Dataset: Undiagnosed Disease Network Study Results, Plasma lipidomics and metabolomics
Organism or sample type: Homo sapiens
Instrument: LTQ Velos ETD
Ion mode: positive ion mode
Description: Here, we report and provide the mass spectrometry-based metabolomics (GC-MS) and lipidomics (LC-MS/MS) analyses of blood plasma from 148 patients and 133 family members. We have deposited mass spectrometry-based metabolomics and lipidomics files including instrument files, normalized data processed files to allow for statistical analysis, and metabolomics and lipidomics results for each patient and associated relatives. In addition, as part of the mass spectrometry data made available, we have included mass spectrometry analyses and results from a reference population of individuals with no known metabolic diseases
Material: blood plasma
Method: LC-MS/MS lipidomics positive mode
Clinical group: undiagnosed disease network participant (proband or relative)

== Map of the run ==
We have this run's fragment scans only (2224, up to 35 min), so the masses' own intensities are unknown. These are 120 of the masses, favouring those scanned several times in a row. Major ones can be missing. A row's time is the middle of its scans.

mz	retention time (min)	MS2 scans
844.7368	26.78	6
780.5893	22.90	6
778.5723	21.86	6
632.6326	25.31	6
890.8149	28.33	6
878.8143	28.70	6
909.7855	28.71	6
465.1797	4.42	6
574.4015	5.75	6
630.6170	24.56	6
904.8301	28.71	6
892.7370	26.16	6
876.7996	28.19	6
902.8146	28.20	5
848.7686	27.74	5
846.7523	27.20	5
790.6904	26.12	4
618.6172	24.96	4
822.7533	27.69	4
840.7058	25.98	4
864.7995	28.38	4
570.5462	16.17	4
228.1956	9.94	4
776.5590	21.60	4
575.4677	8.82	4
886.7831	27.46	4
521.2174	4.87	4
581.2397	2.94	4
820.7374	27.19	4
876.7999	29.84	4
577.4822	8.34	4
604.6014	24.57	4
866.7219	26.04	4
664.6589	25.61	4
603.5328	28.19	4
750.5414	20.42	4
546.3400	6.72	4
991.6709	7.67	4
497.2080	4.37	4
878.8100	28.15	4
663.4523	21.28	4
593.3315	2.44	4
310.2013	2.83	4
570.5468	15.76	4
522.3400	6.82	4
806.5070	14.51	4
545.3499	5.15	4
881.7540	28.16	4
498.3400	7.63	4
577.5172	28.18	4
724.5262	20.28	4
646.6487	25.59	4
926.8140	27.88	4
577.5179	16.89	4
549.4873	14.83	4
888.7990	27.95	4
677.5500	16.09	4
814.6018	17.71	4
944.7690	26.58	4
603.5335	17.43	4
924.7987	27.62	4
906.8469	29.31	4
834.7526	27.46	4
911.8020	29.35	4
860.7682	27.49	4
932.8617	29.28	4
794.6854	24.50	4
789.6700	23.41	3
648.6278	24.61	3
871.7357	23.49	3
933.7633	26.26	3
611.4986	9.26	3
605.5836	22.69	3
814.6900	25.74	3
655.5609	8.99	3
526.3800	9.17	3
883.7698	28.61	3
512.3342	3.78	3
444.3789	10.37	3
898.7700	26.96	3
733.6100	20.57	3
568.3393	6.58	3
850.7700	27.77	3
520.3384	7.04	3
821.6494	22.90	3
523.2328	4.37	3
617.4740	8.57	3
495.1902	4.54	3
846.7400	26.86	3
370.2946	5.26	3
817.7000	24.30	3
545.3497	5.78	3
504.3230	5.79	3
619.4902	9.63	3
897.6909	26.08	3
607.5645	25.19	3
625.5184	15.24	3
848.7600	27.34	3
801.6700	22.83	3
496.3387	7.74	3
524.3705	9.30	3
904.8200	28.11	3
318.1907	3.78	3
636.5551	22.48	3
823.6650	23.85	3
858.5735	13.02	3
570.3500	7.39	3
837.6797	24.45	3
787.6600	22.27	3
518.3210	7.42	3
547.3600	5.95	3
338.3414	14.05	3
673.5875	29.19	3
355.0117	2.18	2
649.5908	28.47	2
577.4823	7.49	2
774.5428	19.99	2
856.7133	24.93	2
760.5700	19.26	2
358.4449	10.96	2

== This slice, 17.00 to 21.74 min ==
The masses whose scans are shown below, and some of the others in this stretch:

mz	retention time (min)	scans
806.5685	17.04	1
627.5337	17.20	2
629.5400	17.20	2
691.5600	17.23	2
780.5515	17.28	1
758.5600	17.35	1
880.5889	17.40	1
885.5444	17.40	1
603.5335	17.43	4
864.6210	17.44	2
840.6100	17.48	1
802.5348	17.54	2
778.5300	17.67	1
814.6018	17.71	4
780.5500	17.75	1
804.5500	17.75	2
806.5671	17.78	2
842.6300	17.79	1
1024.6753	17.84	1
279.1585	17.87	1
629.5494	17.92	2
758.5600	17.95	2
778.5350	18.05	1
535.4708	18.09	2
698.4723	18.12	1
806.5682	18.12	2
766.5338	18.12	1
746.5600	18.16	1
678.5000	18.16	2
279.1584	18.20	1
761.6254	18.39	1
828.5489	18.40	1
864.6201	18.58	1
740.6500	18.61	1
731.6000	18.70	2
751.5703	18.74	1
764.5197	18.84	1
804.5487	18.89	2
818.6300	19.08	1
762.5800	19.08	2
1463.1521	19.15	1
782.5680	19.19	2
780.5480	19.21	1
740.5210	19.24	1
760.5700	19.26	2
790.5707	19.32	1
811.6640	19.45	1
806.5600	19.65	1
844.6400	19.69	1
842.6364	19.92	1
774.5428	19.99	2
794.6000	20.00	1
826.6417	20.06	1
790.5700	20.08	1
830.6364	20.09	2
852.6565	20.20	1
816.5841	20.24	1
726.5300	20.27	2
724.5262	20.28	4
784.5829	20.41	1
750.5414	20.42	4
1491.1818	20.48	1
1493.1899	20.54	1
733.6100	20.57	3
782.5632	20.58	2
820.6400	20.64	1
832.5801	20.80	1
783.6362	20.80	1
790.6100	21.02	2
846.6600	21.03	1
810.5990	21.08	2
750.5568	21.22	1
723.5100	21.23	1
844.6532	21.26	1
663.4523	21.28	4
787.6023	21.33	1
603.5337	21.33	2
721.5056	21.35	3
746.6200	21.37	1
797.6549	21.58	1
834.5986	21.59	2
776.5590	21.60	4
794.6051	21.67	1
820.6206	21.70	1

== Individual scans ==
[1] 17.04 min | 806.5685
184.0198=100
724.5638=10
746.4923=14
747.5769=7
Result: Ion formula probably C46H81NO8P+.

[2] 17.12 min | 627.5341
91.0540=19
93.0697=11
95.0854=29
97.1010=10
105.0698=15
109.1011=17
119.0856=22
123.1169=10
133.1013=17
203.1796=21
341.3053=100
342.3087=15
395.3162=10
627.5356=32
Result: Ion formula probably C41H71O4+.
Peaks:
91.0540 C7H7+
93.0697 C7H9+
95.0854 C7H11+
97.1010 C7H13+
105.0698 C8H9+
109.1011 C8H13+
119.0856 C9H11+
123.1169 C9H15+
133.1013 C10H13+
203.1796 C15H23+
341.3053 C21H41O3+
395.3162 C24H43O4+
627.5356 precursor

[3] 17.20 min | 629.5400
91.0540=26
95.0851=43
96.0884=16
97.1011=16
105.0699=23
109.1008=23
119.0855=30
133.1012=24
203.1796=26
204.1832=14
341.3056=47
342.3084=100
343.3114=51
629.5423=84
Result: Ion formula probably C41H71O4+. Estimated probability 0.82. Likely class: Glycerolipids. What was isolated is the M+2 isotope of that ion.

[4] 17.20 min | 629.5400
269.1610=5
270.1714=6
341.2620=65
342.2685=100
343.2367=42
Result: Ion formula probably C41H71O4+. What was isolated is the M+2 isotope of that ion.

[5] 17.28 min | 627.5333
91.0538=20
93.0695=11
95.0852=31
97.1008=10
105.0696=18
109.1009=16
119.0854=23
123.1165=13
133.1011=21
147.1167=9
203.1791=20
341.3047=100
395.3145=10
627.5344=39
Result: Ion formula probably C41H71O4+.
Peaks:
91.0538 C7H7+
93.0695 C7H9+
95.0852 C7H11+
97.1008 C7H13+
105.0696 C8H9+
109.1009 C8H13+
119.0854 C9H11+
123.1165 C9H15+
133.1011 C10H13+
147.1167 C11H15+
203.1791 C15H23+
341.3047 C21H41O3+
395.3145 C24H43O4+
627.5344 precursor

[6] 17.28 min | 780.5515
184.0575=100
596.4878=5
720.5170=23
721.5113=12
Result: Ion formula probably C44H79NO8P+. A better scan would help confirm this.

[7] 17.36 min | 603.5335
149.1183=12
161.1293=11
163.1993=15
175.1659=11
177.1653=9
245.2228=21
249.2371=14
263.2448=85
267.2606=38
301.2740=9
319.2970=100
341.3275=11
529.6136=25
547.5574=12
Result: Ion formula probably C39H71O4+.

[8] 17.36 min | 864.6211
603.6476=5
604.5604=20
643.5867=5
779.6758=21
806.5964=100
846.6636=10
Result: Ion formula probably C46H90NO11S+. A better scan would help confirm this. Estimated probability 0.75.

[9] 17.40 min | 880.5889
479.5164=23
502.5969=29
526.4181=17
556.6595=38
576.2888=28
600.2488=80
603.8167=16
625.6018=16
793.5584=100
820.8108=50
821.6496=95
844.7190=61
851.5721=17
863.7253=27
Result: Ion formula probably C45H87NO13P+. Some main peaks are unassigned, so the spectrum may be mixed.

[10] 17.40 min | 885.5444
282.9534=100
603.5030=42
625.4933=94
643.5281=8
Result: Ion formula probably C45H83NaO13P+. A better scan would help confirm this. Estimated probability 0.70.

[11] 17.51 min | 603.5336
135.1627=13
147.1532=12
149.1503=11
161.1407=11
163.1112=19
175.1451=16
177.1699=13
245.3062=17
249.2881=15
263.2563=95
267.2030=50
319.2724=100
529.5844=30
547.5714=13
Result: Ion formula probably C39H71O4+. Some main peaks are unassigned, so the spectrum may be mixed.

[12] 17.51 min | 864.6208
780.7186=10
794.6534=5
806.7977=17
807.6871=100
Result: Ion formula probably C46H90NO11S+. A better scan would help confirm this. Some main peaks are unassigned, so the spectrum may be mixed.

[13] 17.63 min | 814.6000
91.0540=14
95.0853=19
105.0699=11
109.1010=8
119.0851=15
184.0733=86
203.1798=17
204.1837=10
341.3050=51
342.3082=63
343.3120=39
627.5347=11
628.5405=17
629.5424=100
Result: Small ions: 119.0851 C9H11+, 109.1010 C8H13+, 105.0699 C8H9+, 95.0853 C7H11+, 91.0540 C7H7+. No formula scored well. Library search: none.

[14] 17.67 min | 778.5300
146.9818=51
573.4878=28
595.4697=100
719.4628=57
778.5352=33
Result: Ion formula probably C42H78NNaO8P+. Estimated probability 0.51. Likely class: Glycerophospholipids.
Peaks:
146.9818 C2H5NaO4P+
573.4878 C37H65O4+
719.4628 C39H69NaO8P+
778.5352 precursor

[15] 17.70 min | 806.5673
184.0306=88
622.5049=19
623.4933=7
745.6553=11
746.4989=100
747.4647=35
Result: Ion formula probably C46H81NO8P+. A better scan would help confirm this. Some main peaks are unassigned, so the spectrum may be mixed.

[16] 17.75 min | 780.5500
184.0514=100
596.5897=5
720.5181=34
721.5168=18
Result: Probably PC 36:5, C44H78NO8P, as [M+H]+. A better scan would help confirm this. Estimated probability 0.77.
Peaks:
721.5168 C42H74O7P+

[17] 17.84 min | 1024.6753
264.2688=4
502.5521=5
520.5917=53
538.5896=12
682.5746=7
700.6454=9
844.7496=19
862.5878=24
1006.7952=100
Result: Ion formula probably C52H98NO18+. Some main peaks are unassigned, so the spectrum may be mixed.

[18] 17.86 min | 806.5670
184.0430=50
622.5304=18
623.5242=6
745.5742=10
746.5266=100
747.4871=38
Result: Ion C46H81NO8P+, likely [M+H]+ of C46H80NO8P; structure open. Estimated probability 0.75. Likely class: Glycerophospholipids.
Peaks:
622.5304 C38H73NO3P+
746.5266 C44H75O7P+•

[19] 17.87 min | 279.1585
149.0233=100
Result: Ion C16H23O4+, likely [M+H]+ of C16H22O4; structure open. Estimated probability 0.77. Likely class: Benzene and substituted derivatives.
Peaks:
149.0233 C8H5O3+
Candidates for C16H22O4 [M+H]+, with the chance of each:
Dibutyl phthalate, CCCCOC(=O)c1ccccc1C(=O)OCCCC: 0.27
Diisobutyl phthalate, CC(C)COC(=O)c1ccccc1C(=O)OCC(C)C: 0.06
Octyl hydrogen phthalate, CCCCCCCCOC(=O)c1ccccc1C(=O)O: 0.05
not listed: 0.62

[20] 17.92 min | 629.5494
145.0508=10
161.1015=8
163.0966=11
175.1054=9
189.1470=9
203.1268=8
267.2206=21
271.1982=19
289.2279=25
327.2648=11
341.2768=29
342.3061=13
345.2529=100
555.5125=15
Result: Ion formula probably C41H73O4+. A better scan would help confirm this. Some main peaks are unassigned, so the spectrum may be mixed.

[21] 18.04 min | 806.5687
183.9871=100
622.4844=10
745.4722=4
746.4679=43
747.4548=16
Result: Ion formula probably C46H81NO8P+.

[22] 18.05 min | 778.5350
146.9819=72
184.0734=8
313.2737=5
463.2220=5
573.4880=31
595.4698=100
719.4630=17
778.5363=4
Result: Ion formula probably C42H78NNaO8P+. Estimated probability 0.51. Likely class: Glycerophospholipids.
Peaks:
146.9819 C2H5NaO4P+
313.2737 C19H37O3+
463.2220 C23H37NaO6P+
573.4880 C37H65O4+
719.4630 C39H69NaO8P+
778.5363 precursor

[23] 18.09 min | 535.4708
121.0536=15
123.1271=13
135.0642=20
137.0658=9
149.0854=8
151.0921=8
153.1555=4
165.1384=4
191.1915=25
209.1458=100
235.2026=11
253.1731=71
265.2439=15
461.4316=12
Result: Composition C34H63O4+; not identified further. A better scan would help confirm this.

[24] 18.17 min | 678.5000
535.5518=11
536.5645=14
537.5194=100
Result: Likely inorganic or metal-containing ion. A better scan would help confirm this. Estimated probability 0.78.

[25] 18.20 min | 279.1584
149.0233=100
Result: Ion C16H23O4+, likely [M+H]+ of C16H22O4; structure open. Estimated probability 0.79. Likely class: Benzene and substituted derivatives.
Peaks:
149.0233 C8H5O3+
Candidates for C16H22O4 [M+H]+, with the chance of each:
Dibutyl phthalate, CCCCOC(=O)c1ccccc1C(=O)OCCCC: 0.27
Diisobutyl phthalate, CC(C)COC(=O)c1ccccc1C(=O)OCC(C)C: 0.07
Octyl hydrogen phthalate, CCCCCCCCOC(=O)c1ccccc1C(=O)O: 0.07
not listed: 0.59

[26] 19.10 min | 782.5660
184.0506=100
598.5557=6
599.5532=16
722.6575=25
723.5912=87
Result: Ion formula probably C44H81NO8P+. A better scan would help confirm this.

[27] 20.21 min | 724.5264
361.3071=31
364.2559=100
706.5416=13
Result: Ion formula probably C41H75NO7P+. A better scan would help confirm this.

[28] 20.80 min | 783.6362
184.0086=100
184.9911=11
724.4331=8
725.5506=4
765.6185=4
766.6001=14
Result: Composition C45H88N2O6P+; not identified further. A better scan would help confirm this.

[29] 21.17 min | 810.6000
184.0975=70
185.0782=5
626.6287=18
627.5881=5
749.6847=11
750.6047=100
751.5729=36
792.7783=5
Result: Ion formula probably C46H85NO8P+. A better scan would help confirm this.

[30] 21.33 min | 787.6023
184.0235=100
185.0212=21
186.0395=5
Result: Ion formula probably C44H85NO8P+. What was isolated is the M+1 isotope of that ion. Estimated probability 0.61.

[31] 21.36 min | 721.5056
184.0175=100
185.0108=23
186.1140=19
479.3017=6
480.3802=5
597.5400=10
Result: Ion formula probably C38H73O12+. A better scan would help confirm this. Some main peaks are unassigned, so the spectrum may be mixed.

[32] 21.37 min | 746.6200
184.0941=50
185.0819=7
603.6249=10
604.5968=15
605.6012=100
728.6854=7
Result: Ion formula probably C42H86N2O6P+. What was isolated is the M+1 isotope of that ion. Estimated probability 0.62.

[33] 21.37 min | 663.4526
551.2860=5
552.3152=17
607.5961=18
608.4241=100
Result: Composition C42H64O4P+; not identified further. A better scan would help confirm this.

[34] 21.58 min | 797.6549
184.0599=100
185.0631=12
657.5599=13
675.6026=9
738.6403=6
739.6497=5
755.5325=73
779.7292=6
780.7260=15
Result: Ion formula probably C46H90N2O6P+. A better scan would help confirm this.

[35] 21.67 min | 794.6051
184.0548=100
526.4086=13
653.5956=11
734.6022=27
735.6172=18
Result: Ion formula probably C46H85NO7P+. A better scan would help confirm this. Some main peaks are unassigned, so the spectrum may be mixed.

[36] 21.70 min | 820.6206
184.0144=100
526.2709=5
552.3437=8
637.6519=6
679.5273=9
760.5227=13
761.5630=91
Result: Ion formula probably C48H87NO7P+. A better scan would help confirm this.

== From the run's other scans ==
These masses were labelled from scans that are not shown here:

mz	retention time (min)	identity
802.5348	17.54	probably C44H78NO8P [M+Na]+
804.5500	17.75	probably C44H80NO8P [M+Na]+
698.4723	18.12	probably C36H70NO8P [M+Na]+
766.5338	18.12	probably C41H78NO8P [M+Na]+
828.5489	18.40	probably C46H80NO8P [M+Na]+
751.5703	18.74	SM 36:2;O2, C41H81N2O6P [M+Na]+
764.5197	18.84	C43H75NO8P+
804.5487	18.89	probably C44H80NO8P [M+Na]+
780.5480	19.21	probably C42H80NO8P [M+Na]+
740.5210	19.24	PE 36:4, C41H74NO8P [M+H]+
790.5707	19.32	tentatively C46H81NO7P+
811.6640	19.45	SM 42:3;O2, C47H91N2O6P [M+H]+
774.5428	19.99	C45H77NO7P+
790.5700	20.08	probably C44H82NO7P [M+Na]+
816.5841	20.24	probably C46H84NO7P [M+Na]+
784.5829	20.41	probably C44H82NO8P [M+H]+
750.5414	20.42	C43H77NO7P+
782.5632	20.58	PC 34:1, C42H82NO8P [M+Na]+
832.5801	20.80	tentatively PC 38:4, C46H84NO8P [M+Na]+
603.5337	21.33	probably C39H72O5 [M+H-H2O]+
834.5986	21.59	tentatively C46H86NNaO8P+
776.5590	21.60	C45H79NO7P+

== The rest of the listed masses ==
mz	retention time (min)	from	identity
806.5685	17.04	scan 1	tentatively C46H81NO8P+
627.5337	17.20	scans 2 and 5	tentatively C41H71O4+
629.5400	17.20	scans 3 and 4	perhaps an isotope peak of C41H71O4+
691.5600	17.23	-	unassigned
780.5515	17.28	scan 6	tentatively C44H79NO8P+
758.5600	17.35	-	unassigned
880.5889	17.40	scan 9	tentatively C45H87NO13P+ (the spectrum may be mixed)
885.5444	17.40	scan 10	tentatively C45H83NaO13P+
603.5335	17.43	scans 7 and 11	tentatively C39H71O4+
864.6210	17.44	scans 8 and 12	tentatively C46H90NO11S+
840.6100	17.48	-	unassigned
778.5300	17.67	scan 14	tentatively C42H78NNaO8P+
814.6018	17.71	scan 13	unassigned
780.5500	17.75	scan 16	likely PC 36:5, C44H78NO8P [M+H]+
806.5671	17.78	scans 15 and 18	probably C46H80NO8P [M+H]+
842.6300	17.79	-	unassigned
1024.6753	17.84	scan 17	tentatively C52H98NO18+ (the spectrum may be mixed)
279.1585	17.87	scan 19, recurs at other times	probably C16H22O4 [M+H]+ (perhaps background, or a peak's tail)
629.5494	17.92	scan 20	tentatively C41H73O4+ (the spectrum may be mixed)
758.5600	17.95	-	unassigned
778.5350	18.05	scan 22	tentatively C42H78NNaO8P+
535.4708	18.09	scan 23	probably C34H63O4+
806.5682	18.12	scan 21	tentatively C46H81NO8P+
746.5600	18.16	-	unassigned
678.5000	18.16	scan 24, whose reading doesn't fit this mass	unassigned
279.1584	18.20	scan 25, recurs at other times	probably C16H22O4 [M+H]+ (perhaps background, or a peak's tail)
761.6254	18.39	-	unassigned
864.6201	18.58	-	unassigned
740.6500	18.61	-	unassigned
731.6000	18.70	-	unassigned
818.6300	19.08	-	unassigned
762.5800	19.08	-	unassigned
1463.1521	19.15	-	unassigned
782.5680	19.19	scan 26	tentatively C44H81NO8P+
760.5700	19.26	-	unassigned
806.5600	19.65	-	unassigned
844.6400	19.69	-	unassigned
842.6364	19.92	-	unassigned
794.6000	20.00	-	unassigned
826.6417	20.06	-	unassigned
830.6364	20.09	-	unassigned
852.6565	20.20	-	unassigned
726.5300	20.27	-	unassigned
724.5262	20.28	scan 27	tentatively C41H75NO7P+
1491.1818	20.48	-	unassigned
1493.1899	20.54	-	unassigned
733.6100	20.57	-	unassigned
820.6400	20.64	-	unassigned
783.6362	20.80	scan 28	probably C45H88N2O6P+
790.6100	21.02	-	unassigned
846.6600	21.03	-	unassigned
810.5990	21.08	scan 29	tentatively C46H85NO8P+
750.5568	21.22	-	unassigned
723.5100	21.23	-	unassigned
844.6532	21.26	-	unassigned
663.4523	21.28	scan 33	probably C42H64O4P+
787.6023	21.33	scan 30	perhaps an isotope peak of C44H85NO8P+
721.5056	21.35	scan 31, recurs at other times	tentatively C38H73O12+ (the spectrum may be mixed) (perhaps background, or a peak's tail)
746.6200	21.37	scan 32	perhaps an isotope peak of C42H86N2O6P+
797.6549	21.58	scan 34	tentatively C46H90N2O6P+
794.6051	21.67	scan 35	tentatively C46H85NO7P+ (the spectrum may be mixed)
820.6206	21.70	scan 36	tentatively C48H87NO7P+